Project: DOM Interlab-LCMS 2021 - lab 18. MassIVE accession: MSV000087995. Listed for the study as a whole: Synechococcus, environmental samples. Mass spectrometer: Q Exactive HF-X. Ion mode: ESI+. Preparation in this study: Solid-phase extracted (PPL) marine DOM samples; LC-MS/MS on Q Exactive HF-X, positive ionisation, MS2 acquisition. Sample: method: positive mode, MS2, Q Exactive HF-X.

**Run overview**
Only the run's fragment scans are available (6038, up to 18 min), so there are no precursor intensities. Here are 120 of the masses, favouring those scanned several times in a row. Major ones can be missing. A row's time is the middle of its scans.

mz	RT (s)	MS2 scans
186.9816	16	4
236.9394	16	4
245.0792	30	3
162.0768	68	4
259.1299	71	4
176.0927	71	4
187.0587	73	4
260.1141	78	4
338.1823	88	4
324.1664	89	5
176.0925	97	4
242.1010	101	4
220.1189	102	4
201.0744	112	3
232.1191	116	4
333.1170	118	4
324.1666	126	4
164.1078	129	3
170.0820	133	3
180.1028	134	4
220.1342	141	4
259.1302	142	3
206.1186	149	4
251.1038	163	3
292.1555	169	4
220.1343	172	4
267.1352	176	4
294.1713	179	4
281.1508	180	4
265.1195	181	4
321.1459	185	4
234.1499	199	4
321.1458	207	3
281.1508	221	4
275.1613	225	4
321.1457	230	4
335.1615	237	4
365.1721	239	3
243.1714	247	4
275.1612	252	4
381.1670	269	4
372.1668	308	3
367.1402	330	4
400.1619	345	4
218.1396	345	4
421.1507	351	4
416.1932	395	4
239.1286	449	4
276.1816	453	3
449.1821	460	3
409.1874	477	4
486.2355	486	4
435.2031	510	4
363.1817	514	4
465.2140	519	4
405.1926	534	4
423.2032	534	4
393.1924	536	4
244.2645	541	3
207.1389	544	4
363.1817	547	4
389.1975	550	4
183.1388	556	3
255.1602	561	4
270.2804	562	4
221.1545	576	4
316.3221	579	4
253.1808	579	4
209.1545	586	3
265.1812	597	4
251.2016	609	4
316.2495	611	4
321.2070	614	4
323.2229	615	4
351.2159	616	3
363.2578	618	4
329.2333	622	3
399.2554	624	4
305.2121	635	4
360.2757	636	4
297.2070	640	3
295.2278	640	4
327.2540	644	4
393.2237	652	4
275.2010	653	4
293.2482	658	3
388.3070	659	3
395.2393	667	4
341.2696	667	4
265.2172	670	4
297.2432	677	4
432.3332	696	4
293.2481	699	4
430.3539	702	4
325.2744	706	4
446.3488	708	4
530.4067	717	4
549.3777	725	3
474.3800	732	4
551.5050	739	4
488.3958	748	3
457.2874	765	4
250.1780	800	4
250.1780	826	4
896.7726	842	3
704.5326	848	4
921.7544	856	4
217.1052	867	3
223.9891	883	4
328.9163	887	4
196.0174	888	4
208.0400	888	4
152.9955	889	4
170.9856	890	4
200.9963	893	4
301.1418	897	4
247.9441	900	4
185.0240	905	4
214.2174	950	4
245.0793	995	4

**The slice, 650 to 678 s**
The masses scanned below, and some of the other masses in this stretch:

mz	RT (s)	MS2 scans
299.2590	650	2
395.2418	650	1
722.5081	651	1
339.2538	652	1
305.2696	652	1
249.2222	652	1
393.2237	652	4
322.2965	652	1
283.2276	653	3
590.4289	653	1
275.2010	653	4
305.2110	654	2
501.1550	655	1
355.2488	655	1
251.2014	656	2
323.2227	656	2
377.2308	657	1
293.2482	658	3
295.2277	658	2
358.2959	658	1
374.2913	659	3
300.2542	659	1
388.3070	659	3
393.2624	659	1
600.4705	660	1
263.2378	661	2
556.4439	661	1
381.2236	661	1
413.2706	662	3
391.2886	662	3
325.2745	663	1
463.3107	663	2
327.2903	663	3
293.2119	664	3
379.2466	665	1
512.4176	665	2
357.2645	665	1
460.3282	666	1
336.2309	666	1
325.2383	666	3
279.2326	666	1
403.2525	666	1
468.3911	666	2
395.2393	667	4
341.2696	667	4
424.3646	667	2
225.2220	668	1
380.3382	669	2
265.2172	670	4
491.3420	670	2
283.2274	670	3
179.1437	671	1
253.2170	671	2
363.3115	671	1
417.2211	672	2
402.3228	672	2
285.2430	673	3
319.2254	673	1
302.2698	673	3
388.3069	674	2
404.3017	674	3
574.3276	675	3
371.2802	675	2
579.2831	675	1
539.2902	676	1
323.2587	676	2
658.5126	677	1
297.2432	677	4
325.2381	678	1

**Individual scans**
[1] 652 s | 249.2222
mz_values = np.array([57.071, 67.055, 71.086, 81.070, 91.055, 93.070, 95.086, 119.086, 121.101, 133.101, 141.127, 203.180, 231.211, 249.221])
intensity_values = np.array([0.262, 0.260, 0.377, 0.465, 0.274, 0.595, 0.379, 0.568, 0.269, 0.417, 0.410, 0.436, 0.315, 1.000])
Ion formula C17H29O+; adduct and structure open. (p = 0.99).
Annotated peaks:
  57.071 C4H9+
  67.055 C5H7+
  71.086 C5H11+
  81.070 C6H9+
  91.055 C7H7+
  93.070 C7H9+
  95.086 C7H11+
  119.086 C9H11+
  121.101 C9H13+
  133.101 C10H13+
  141.127 C9H17O+
  203.180 C15H23+ loss of C2H6O
  231.211 C17H27+ loss of H2O
  249.221 precursor

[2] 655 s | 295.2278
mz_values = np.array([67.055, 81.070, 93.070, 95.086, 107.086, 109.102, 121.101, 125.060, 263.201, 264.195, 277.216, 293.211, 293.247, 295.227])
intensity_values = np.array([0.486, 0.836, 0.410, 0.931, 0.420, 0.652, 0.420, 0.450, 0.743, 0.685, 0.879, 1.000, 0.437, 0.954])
Ion formula C18H31O3+; adduct and structure open. (p = 1.00).
Annotated peaks:
  67.055 C5H7+
  81.070 C6H9+
  93.070 C7H9+
  95.086 C7H11+
  107.086 C8H11+
  109.102 C8H13+
  121.101 C9H13+
  125.060 C7H9O2+
  263.201 C17H27O2+ loss of CH4O
  277.216 C18H29O2+ loss of H2O
  295.227 precursor

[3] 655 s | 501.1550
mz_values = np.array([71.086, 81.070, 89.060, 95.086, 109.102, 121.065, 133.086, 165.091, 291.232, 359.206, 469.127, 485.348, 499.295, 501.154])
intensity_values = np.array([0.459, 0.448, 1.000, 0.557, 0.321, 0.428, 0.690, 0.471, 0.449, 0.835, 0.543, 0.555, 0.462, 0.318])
Mass differences fit CH4O to 469.127. Fragments with one fitting formula: 109.102 C8H13+, 95.086 C7H11+, 89.060 C4H9O2+, 81.070 C6H9+, 71.086 C5H11+. Often a marker: 89.060 (polyethylene glycol unit); isomers are possible.

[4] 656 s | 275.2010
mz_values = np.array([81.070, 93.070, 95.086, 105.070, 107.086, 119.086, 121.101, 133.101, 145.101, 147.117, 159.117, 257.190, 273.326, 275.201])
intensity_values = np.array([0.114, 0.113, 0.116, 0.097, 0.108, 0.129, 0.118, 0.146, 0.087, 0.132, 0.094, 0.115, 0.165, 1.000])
Ion formula C18H27O2+; adduct and structure open. (p = 1.00).
Annotated peaks:
  81.070 C6H9+
  93.070 C7H9+
  95.086 C7H11+
  105.070 C8H9+
  107.086 C8H11+
  119.086 C9H11+
  121.101 C9H13+
  133.101 C10H13+
  145.101 C11H13+
  147.117 C11H15+
  159.117 C12H15+
  257.190 C18H25O+ loss of H2O
  275.201 precursor

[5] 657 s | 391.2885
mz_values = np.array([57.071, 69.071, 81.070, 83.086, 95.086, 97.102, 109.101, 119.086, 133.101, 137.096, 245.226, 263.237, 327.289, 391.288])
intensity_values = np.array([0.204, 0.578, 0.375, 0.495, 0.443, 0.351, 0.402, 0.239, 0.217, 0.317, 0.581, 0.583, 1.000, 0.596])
Tentative formulas, best first: C21H43O4S+, score 0.37. Fragments with one fitting formula: 133.101 C10H13+, 119.086 C9H11+, 109.101 C8H13+, 97.102 C7H13+, 95.086 C7H11+, 83.086 C6H11+, 81.070 C6H9+, 69.071 C5H9+, 57.071 C4H9+.

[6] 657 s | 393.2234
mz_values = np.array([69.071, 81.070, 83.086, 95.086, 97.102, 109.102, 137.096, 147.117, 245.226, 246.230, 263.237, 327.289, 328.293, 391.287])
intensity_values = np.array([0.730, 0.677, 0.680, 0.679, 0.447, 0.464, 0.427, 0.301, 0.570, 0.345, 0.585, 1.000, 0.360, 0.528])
Fragments with one fitting formula: 147.117 C11H15+, 109.102 C8H13+, 97.102 C7H13+, 95.086 C7H11+, 83.086 C6H11+, 81.070 C6H9+, 69.071 C5H9+.

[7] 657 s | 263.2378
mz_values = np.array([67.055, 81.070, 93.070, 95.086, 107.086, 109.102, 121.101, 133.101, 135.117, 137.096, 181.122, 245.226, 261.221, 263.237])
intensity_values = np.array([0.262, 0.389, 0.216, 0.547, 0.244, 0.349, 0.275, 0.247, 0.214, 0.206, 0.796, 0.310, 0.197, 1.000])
Ion formula C18H31O+; adduct and structure open. (p = 1.00).
Annotated peaks:
  67.055 C5H7+
  81.070 C6H9+
  93.070 C7H9+
  95.086 C7H11+
  107.086 C8H11+
  109.102 C8H13+
  121.101 C9H13+
  133.101 C10H13+
  135.117 C10H15+
  137.096 C9H13O+
  245.226 C18H29+ loss of H2O
  263.237 precursor

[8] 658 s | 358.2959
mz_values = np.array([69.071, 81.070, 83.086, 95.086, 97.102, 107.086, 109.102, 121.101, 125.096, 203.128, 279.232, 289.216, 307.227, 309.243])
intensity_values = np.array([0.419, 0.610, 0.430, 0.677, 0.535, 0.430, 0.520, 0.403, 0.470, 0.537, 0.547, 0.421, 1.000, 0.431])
Tentative composition C20H40NO4+. (p = 0.57).
Annotated peaks:
  69.071 C5H9+
  81.070 C6H9+
  83.086 C6H11+
  95.086 C7H11+
  97.102 C7H13+
  107.086 C8H11+
  109.102 C8H13+
  121.101 C9H13+
  125.096 C8H13O+
  203.128 C10H19O4+
  279.232 C18H31O2+
  309.243 C19H33O3+

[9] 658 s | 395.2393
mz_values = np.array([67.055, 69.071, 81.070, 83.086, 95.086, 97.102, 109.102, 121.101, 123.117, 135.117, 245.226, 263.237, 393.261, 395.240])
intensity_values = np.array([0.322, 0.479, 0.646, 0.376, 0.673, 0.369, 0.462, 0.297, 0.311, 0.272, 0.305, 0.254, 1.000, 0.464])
Tentative composition C20H36NaO6+. Another ion of the same compound would help confirm this. (p = 0.52).
Annotated peaks:
  67.055 C5H7+
  69.071 C5H9+
  81.070 C6H9+
  83.086 C6H11+
  95.086 C7H11+
  97.102 C7H13+
  109.102 C8H13+
  121.101 C9H13+
  123.117 C9H15+
  135.117 C10H15+
  245.226 C18H29+
  263.237 C18H31O+
  395.240 precursor

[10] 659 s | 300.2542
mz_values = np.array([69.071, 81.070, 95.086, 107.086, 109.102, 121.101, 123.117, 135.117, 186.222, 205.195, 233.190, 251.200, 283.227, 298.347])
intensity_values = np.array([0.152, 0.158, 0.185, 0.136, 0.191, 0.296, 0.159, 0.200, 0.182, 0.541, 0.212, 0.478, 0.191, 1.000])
Likely formula C17H30O3 ([M+NH4]+, ion C17H34NO3+). (p = 0.99).
Annotated peaks:
  69.071 C5H9+
  81.070 C6H9+
  95.086 C7H11+
  107.086 C8H11+
  109.102 C8H13+
  121.101 C9H13+
  123.117 C9H15+
  135.117 C10H15+
  186.222 C12H28N+
  205.195 C15H25+
  233.190 C16H25O+
  251.200 C16H27O2+
  283.227 C17H31O3+ loss of NH3

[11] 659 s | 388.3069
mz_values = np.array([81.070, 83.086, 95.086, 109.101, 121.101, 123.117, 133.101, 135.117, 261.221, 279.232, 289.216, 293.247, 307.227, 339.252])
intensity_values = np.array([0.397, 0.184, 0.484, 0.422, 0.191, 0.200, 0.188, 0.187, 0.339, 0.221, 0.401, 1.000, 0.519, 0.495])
Likely formula C21H38O5 ([M+NH4]+, ion C21H42NO5+). This scan alone may not settle the call. (p = 0.91).
Annotated peaks:
  81.070 C6H9+
  83.086 C6H11+
  95.086 C7H11+
  109.101 C8H13+
  121.101 C9H13+
  123.117 C9H15+
  133.101 C10H13+
  135.117 C10H15+
  261.221 C18H29O+
  279.232 C18H31O2+
  289.216 C19H29O2+
  293.247 C19H33O2+
  307.227 C19H31O3+
  339.252 C20H35O4+

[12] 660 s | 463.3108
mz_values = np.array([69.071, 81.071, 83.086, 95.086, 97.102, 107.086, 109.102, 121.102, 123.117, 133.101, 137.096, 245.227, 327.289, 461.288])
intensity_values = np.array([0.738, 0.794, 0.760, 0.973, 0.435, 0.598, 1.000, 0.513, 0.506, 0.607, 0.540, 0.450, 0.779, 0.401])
Tentative formulas, best first: C24H47O6S+, score 0.18. Fragments with one fitting formula: 133.101 C10H13+, 123.117 C9H15+, 121.102 C9H13+, 109.102 C8H13+, 107.086 C8H11+, 97.102 C7H13+, 95.086 C7H11+, 83.086 C6H11+, 81.071 C6H9+, 69.071 C5H9+.

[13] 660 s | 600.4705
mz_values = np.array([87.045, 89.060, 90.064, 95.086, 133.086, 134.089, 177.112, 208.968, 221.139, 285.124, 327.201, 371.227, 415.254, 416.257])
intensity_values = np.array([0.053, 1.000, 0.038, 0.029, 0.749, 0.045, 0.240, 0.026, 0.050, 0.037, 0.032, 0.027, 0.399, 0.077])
[M+NH4]+ of C30H62O10; probably Polidocanol, CCCCCCCCCCCCOCCOCCOCCOCCOCCOCCOCCOCCOCCO or a near isomer. (p = 0.71). Likely class: Organooxygen compounds.
Annotated peaks:
  87.045 C4H7O2+
  89.060 C4H9O2+
  133.086 C6H13O3+
  177.112 C8H17O4+
  221.139 C10H21O5+
  415.254 C18H39O10+

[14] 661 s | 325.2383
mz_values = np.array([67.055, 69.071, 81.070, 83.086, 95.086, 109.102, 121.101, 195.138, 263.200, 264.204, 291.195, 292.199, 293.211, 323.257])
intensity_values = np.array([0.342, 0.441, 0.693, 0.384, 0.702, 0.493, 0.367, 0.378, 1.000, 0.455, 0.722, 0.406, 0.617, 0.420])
Likely formula C19H32O4 ([M+H]+, ion C19H33O4+). (p = 0.85).
Annotated peaks:
  67.055 C5H7+
  69.071 C5H9+
  81.070 C6H9+
  83.086 C6H11+
  95.086 C7H11+
  109.102 C8H13+
  121.101 C9H13+
  195.138 C12H19O2+
  263.200 C17H27O2+ loss of C2H6O2
  291.195 C18H27O3+
  293.211 C18H29O3+ loss of CH4O

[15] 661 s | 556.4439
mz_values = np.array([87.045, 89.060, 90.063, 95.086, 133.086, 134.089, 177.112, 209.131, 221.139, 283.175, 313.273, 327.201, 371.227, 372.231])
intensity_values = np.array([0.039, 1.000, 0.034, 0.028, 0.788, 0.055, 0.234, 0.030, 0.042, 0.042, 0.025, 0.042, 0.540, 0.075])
[M+NH4]+ of C28H58O9; probably Octaethylene glycol monododecyl ether, CCCCCCCCCCCCOCCOCCOCCOCCOCCOCCOCCOCCO or a near isomer. (p = 0.73). Likely class: Organooxygen compounds.
Annotated peaks:
  89.060 C4H9O2+
  133.086 C6H13O3+
  177.112 C8H17O4+
  221.139 C10H21O5+
  283.175 C12H27O7+
  327.201 C14H31O8+
  371.227 C16H35O9+

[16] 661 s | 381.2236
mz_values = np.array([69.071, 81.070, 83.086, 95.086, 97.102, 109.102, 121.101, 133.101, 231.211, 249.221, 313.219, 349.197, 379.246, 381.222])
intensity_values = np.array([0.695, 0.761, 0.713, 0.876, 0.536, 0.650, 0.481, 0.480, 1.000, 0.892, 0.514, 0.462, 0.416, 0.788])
Mass differences fit CH4O to 349.197. Fragments with one fitting formula: 133.101 C10H13+, 121.101 C9H13+, 109.102 C8H13+, 97.102 C7H13+, 95.086 C7H11+, 83.086 C6H11+, 81.070 C6H9+, 69.071 C5H9+.

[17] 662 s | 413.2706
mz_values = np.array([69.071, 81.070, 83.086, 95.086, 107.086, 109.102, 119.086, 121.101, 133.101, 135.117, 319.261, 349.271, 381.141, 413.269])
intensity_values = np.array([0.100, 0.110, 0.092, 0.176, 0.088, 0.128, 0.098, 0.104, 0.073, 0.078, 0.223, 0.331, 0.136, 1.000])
Fragments with one fitting formula: 135.117 C10H15+, 133.101 C10H13+, 121.101 C9H13+, 119.086 C9H11+, 109.102 C8H13+, 107.086 C8H11+, 95.086 C7H11+, 83.086 C6H11+, 81.070 C6H9+, 69.071 C5H9+.

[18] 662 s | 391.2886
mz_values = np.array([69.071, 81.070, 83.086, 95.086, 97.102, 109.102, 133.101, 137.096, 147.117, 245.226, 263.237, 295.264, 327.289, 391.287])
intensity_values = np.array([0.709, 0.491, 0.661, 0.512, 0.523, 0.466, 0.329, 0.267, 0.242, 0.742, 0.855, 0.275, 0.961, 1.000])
Tentative formulas, best first: C21H43O4S+, score 0.42. Fragments with one fitting formula: 147.117 C11H15+, 133.101 C10H13+, 109.102 C8H13+, 97.102 C7H13+, 95.086 C7H11+, 83.086 C6H11+, 81.070 C6H9+, 69.071 C5H9+.

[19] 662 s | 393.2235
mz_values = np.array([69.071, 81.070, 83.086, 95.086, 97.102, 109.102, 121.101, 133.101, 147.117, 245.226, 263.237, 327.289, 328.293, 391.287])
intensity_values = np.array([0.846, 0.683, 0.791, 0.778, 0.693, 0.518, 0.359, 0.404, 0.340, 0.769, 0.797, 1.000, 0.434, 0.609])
Tentative composition C20H34NaO6+. Another ion of the same compound would help confirm this. (p = 0.51).
Annotated peaks:
  69.071 C5H9+
  81.070 C6H9+
  83.086 C6H11+
  95.086 C7H11+
  97.102 C7H13+
  109.102 C8H13+
  121.101 C9H13+
  133.101 C10H13+
  147.117 C11H15+
  245.226 C18H29+
  263.237 C18H31O+

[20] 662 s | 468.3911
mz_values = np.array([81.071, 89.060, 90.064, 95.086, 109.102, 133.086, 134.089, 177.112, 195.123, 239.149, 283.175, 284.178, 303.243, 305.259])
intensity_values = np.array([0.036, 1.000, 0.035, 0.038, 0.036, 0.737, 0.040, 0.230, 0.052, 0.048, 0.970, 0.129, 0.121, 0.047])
Likely formula C24H50O7 ([M+NH4]+, ion C24H54NO7+). (p = 0.82). Likely class: Organooxygen compounds.
Annotated peaks:
  195.123 C8H19O5+
  239.149 C10H23O6+
  283.175 C12H27O7+
Ranked candidates for C24H50O7 [M+NH4]+:
  Hexaethylene glycol monododecyl ether, CCCCCCCCCCCCOCCOCCOCCOCCOCCOCCO: 0.38
  CCCCCCCCCCC(C)OCCOCCOCCOCCOCCOCCO (in silico): 0.05
  something else: 0.57

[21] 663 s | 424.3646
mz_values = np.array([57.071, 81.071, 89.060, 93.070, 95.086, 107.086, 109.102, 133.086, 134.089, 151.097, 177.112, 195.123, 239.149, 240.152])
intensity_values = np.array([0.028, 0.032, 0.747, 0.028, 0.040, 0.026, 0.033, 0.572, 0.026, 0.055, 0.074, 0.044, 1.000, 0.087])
[M+NH4]+ of C22H46O6; probably Laureth-5, CCCCCCCCCCCCOCCOCCOCCOCCOCCO or a near isomer. (p = 0.76). Likely class: Organooxygen compounds.
Annotated peaks:
  95.086 C7H11+
  151.097 C6H15O4+
  195.123 C8H19O5+
  239.149 C10H23O6+
Ranked candidates for C22H46O6 [M+NH4]+:
  Laureth-5, CCCCCCCCCCCCOCCOCCOCCOCCOCCO: 0.48
  CCCCCCCCCCC(C)OCCOCCOCCOCCOCCO: 0.17
  CCCCCCCCCC(CC)OCCOCCOCCOCCOCCO: 0.09
  CCCCCCCC(CCCC)OCCOCCOCCOCCOCCO: 0.04
  something else: 0.22

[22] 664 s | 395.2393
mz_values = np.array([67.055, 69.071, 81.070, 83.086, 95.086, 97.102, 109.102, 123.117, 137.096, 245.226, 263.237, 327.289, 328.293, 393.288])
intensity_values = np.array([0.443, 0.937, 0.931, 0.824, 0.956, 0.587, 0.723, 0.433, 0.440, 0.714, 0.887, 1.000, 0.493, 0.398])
Fragments with one fitting formula: 123.117 C9H15+, 109.102 C8H13+, 97.102 C7H13+, 95.086 C7H11+, 83.086 C6H11+, 81.070 C6H9+, 69.071 C5H9+, 67.055 C5H7+.

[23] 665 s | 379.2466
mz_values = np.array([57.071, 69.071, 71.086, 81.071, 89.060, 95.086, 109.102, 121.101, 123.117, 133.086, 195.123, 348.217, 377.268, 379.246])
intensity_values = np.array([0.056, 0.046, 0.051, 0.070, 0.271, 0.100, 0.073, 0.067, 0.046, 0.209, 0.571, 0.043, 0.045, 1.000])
Likely formula C20H36O5 ([M+Na]+, ion C20H36NaO5+). Another ion of the same compound would help confirm this. (p = 0.87).
Annotated peaks:
  57.071 C4H9+
  69.071 C5H9+
  71.086 C5H11+
  81.071 C6H9+
  95.086 C7H11+
  109.102 C8H13+
  121.101 C9H13+
  123.117 C9H15+
  195.123 C8H19O5+
  379.246 precursor

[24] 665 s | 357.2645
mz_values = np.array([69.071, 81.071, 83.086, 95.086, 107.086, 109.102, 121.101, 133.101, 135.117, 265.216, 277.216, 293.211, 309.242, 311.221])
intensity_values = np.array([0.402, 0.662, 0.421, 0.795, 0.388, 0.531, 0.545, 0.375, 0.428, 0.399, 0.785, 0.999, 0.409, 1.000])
Elutes with scan 23, and the two masses fit one molecule, C20H36O5, as [M+Na]+ there and [M+H]+ here. That would make the ion C20H37O5+.
Annotated peaks:
  69.071 C5H9+
  81.071 C6H9+
  83.086 C6H11+
  95.086 C7H11+
  107.086 C8H11+
  109.102 C8H13+
  121.101 C9H13+
  133.101 C10H13+
  135.117 C10H15+
  265.216 C17H29O2+ loss of C3H8O3
  277.216 C18H29O2+
  293.211 C18H29O3+
  309.242 C19H33O3+ loss of CH4O2
  311.221 C18H31O4+ loss of C2H6O

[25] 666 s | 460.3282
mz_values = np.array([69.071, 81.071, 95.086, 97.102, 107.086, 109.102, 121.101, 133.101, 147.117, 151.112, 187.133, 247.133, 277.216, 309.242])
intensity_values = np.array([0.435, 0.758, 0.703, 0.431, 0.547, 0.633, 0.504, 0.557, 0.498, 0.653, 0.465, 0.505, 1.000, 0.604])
Likely formula C24H42O7 ([M+NH4]+, ion C24H46NO7+). (p = 0.84).
Annotated peaks:
  69.071 C5H9+
  81.071 C6H9+
  95.086 C7H11+
  97.102 C7H13+
  107.086 C8H11+
  109.102 C8H13+
  121.101 C9H13+
  133.101 C10H13+
  147.117 C11H15+
  151.112 C10H15O+
  187.133 C10H19O3+
  247.133 C15H19O3+
  309.242 C19H33O3+

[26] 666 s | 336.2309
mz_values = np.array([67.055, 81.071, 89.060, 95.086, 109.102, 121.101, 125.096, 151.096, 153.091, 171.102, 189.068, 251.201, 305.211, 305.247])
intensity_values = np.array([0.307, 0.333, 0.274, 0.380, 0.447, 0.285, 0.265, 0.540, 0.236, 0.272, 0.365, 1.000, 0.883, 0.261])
Fragments with one fitting formula: 121.101 C9H13+, 109.102 C8H13+, 95.086 C7H11+, 89.060 C4H9O2+, 81.071 C6H9+, 67.055 C5H7+. Often a marker: 89.060 (polyethylene glycol unit); isomers are possible.

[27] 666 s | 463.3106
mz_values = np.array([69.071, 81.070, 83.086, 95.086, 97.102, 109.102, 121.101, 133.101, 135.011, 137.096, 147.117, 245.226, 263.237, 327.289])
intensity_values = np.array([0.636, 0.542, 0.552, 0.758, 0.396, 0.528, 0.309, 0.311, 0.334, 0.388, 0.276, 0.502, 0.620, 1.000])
Tentative formulas, best first: C24H47O6S+, score 0.19. Fragments with one fitting formula: 147.117 C11H15+, 133.101 C10H13+, 121.101 C9H13+, 109.102 C8H13+, 97.102 C7H13+, 95.086 C7H11+, 83.086 C6H11+, 81.070 C6H9+, 69.071 C5H9+.

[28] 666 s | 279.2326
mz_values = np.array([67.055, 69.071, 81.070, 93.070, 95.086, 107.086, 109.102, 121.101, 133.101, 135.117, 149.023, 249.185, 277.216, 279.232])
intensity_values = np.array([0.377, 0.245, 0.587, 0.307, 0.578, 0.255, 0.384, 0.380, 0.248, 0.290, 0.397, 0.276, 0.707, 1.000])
Ion formula C18H31O2+; adduct and structure open. (p = 0.94). Likely class: Fatty Acyls. This scan alone may not settle the call.
Annotated peaks:
  67.055 C5H7+
  69.071 C5H9+
  81.070 C6H9+
  93.070 C7H9+
  95.086 C7H11+
  107.086 C8H11+
  109.102 C8H13+
  121.101 C9H13+
  133.101 C10H13+
  135.117 C10H15+
  249.185 C16H25O2+ loss of C2H6
  279.232 precursor

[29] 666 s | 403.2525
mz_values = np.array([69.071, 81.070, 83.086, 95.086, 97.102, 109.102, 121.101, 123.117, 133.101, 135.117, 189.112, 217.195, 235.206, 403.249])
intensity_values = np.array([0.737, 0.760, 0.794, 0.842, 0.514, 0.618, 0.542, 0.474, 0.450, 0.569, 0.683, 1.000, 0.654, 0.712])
Tentative formulas, best first: C21H39O5S+, score 0.28. Fragments with one fitting formula: 135.117 C10H15+, 133.101 C10H13+, 123.117 C9H15+, 121.101 C9H13+, 109.102 C8H13+, 97.102 C7H13+, 95.086 C7H11+, 83.086 C6H11+, 81.070 C6H9+, 69.071 C5H9+.

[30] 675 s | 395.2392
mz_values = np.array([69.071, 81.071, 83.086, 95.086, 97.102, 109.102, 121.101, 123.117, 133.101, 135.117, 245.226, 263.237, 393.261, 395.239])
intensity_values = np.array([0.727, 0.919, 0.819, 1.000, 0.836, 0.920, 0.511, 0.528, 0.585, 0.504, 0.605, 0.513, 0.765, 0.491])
Tentative formulas, best first: C29H31O+, score 0.27. Fragments with one fitting formula: 135.117 C10H15+, 133.101 C10H13+, 123.117 C9H15+, 121.101 C9H13+, 109.102 C8H13+, 97.102 C7H13+, 95.086 C7H11+, 83.086 C6H11+, 81.071 C6H9+, 69.071 C5H9+.

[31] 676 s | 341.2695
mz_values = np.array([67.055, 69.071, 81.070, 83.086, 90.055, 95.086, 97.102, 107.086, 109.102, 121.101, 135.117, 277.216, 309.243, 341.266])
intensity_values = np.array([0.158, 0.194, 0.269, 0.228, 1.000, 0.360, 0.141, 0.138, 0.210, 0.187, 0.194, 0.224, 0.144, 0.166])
Ion formula C20H37O4+; adduct and structure open. (p = 0.94).
Annotated peaks:
  67.055 C5H7+
  69.071 C5H9+
  81.070 C6H9+
  83.086 C6H11+
  95.086 C7H11+
  97.102 C7H13+
  107.086 C8H11+
  109.102 C8H13+
  121.101 C9H13+
  135.117 C10H15+
  277.216 C18H29O2+
  309.243 C19H33O3+ loss of CH4O
  341.266 precursor

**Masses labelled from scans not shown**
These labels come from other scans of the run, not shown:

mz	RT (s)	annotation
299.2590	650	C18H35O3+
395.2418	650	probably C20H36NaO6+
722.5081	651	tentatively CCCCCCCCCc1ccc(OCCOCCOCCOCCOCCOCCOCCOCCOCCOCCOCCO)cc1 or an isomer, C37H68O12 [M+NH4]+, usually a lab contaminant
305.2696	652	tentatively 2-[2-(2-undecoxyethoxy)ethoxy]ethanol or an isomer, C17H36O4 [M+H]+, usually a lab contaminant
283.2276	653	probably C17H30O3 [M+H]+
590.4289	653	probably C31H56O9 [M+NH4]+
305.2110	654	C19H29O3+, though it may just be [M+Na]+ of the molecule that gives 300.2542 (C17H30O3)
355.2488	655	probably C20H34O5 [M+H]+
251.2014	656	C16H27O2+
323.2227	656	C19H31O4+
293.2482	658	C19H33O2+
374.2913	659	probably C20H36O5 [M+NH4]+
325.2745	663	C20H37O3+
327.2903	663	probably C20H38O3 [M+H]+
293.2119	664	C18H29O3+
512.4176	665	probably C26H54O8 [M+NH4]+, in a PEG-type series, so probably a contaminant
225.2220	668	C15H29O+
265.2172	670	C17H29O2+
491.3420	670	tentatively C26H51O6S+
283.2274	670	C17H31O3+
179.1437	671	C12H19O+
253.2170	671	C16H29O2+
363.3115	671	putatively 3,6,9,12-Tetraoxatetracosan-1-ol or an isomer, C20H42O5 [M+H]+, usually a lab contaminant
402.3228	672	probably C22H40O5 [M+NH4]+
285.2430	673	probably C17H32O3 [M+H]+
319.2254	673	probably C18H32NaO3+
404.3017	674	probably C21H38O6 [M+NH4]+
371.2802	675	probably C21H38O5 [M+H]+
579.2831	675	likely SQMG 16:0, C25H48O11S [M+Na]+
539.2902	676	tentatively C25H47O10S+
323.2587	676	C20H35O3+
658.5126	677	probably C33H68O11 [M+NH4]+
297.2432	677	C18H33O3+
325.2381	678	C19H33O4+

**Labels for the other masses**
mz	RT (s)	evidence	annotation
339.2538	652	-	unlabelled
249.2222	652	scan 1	C17H29O+
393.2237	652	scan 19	tentatively C20H34NaO6+
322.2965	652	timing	probably [M+NH4]+ of the molecule that gives 305.2696 (tentatively 2-[2-(2-undecoxyethoxy)ethoxy]ethanol or an isomer), usually a lab contaminant
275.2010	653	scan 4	C18H27O2+
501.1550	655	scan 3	unlabelled
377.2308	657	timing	probably [M+Na]+ of the molecule that gives 355.2488 (C20H34O5)
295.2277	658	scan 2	C18H31O3+
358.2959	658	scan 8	tentatively C20H40NO4+
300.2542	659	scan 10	probably C17H30O3 [M+NH4]+
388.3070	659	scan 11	probably C21H38O5 [M+NH4]+
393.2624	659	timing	probably [M+Na]+ of the molecule that gives 388.3070 (C21H38O5)
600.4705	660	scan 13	likely Polidocanol or an isomer, C30H62O10 [M+NH4]+, usually a lab contaminant
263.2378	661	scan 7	C18H31O+
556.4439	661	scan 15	likely Octaethylene glycol monododecyl ether or an isomer, C28H58O9 [M+NH4]+, usually a lab contaminant
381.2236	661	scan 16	unlabelled
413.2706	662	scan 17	unlabelled
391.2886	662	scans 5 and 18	unlabelled
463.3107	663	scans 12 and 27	unlabelled
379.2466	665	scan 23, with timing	probably [M+Na]+ of the molecule that gives 357.2645 (C20H36O5)
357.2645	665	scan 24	probably C20H36O5 [M+H]+
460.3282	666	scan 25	probably C24H42O7 [M+NH4]+
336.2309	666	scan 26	unlabelled
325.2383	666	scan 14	probably C19H32O4 [M+H]+
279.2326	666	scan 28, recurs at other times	probably C18H31O2+ (perhaps background, or a peak's tail)
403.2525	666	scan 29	unlabelled
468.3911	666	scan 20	probably C24H50O7 [M+NH4]+, in a PEG-type series, so probably a contaminant
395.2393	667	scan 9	tentatively C20H36NaO6+
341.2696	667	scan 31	C20H37O4+
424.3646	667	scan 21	likely Laureth-5 or an isomer, C22H46O6 [M+NH4]+, usually a lab contaminant
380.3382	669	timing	probably [M+NH4]+ of the molecule that gives 363.3115 (putatively 3,6,9,12-Tetraoxatetracosan-1-ol or an isomer), usually a lab contaminant
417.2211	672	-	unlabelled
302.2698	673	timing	probably [M+NH4]+ of the molecule that gives 285.2430 (C17H32O3)
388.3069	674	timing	probably [M+NH4]+ of the molecule that gives 371.2802 (C21H38O5)
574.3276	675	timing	probably [M+NH4]+ of the molecule that gives 579.2831 (likely SQMG 16:0)

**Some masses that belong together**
- At 652 s, 2 masses probably come from one molecule, tentatively 2-[2-(2-undecoxyethoxy)ethoxy]ethanol or an isomer (C17H36O4), usually a lab contaminant: 305.2696 [M+H]+ and 322.2965 [M+NH4]+.
- At 655 s, 2 masses probably come from one molecule, C20H34O5: 355.2488 [M+H]+ and 377.2308 [M+Na]+.
- At 659 s, 2 masses probably come from one molecule, C21H38O5: 388.3070 [M+NH4]+ and 393.2624 [M+Na]+.
- At 665 s, 2 masses probably come from one molecule, C20H36O5: 357.2645 [M+H]+ and 379.2466 [M+Na]+.
- At 671 s, 2 masses probably come from one molecule, putatively 3,6,9,12-Tetraoxatetracosan-1-ol or an isomer (C20H42O5), usually a lab contaminant: 363.3115 [M+H]+ and 380.3382 [M+NH4]+.
- At 673 s, 2 masses probably come from one molecule, C17H32O3: 285.2430 [M+H]+ and 302.2698 [M+NH4]+.
- At 675 s, 2 masses probably come from one molecule, C21H38O5: 371.2802 [M+H]+ and 388.3069 [M+NH4]+.
- At 675 s, 2 masses probably come from one molecule, likely SQMG 16:0 (C25H48O11S): 579.2831 [M+Na]+ and 574.3276 [M+NH4]+.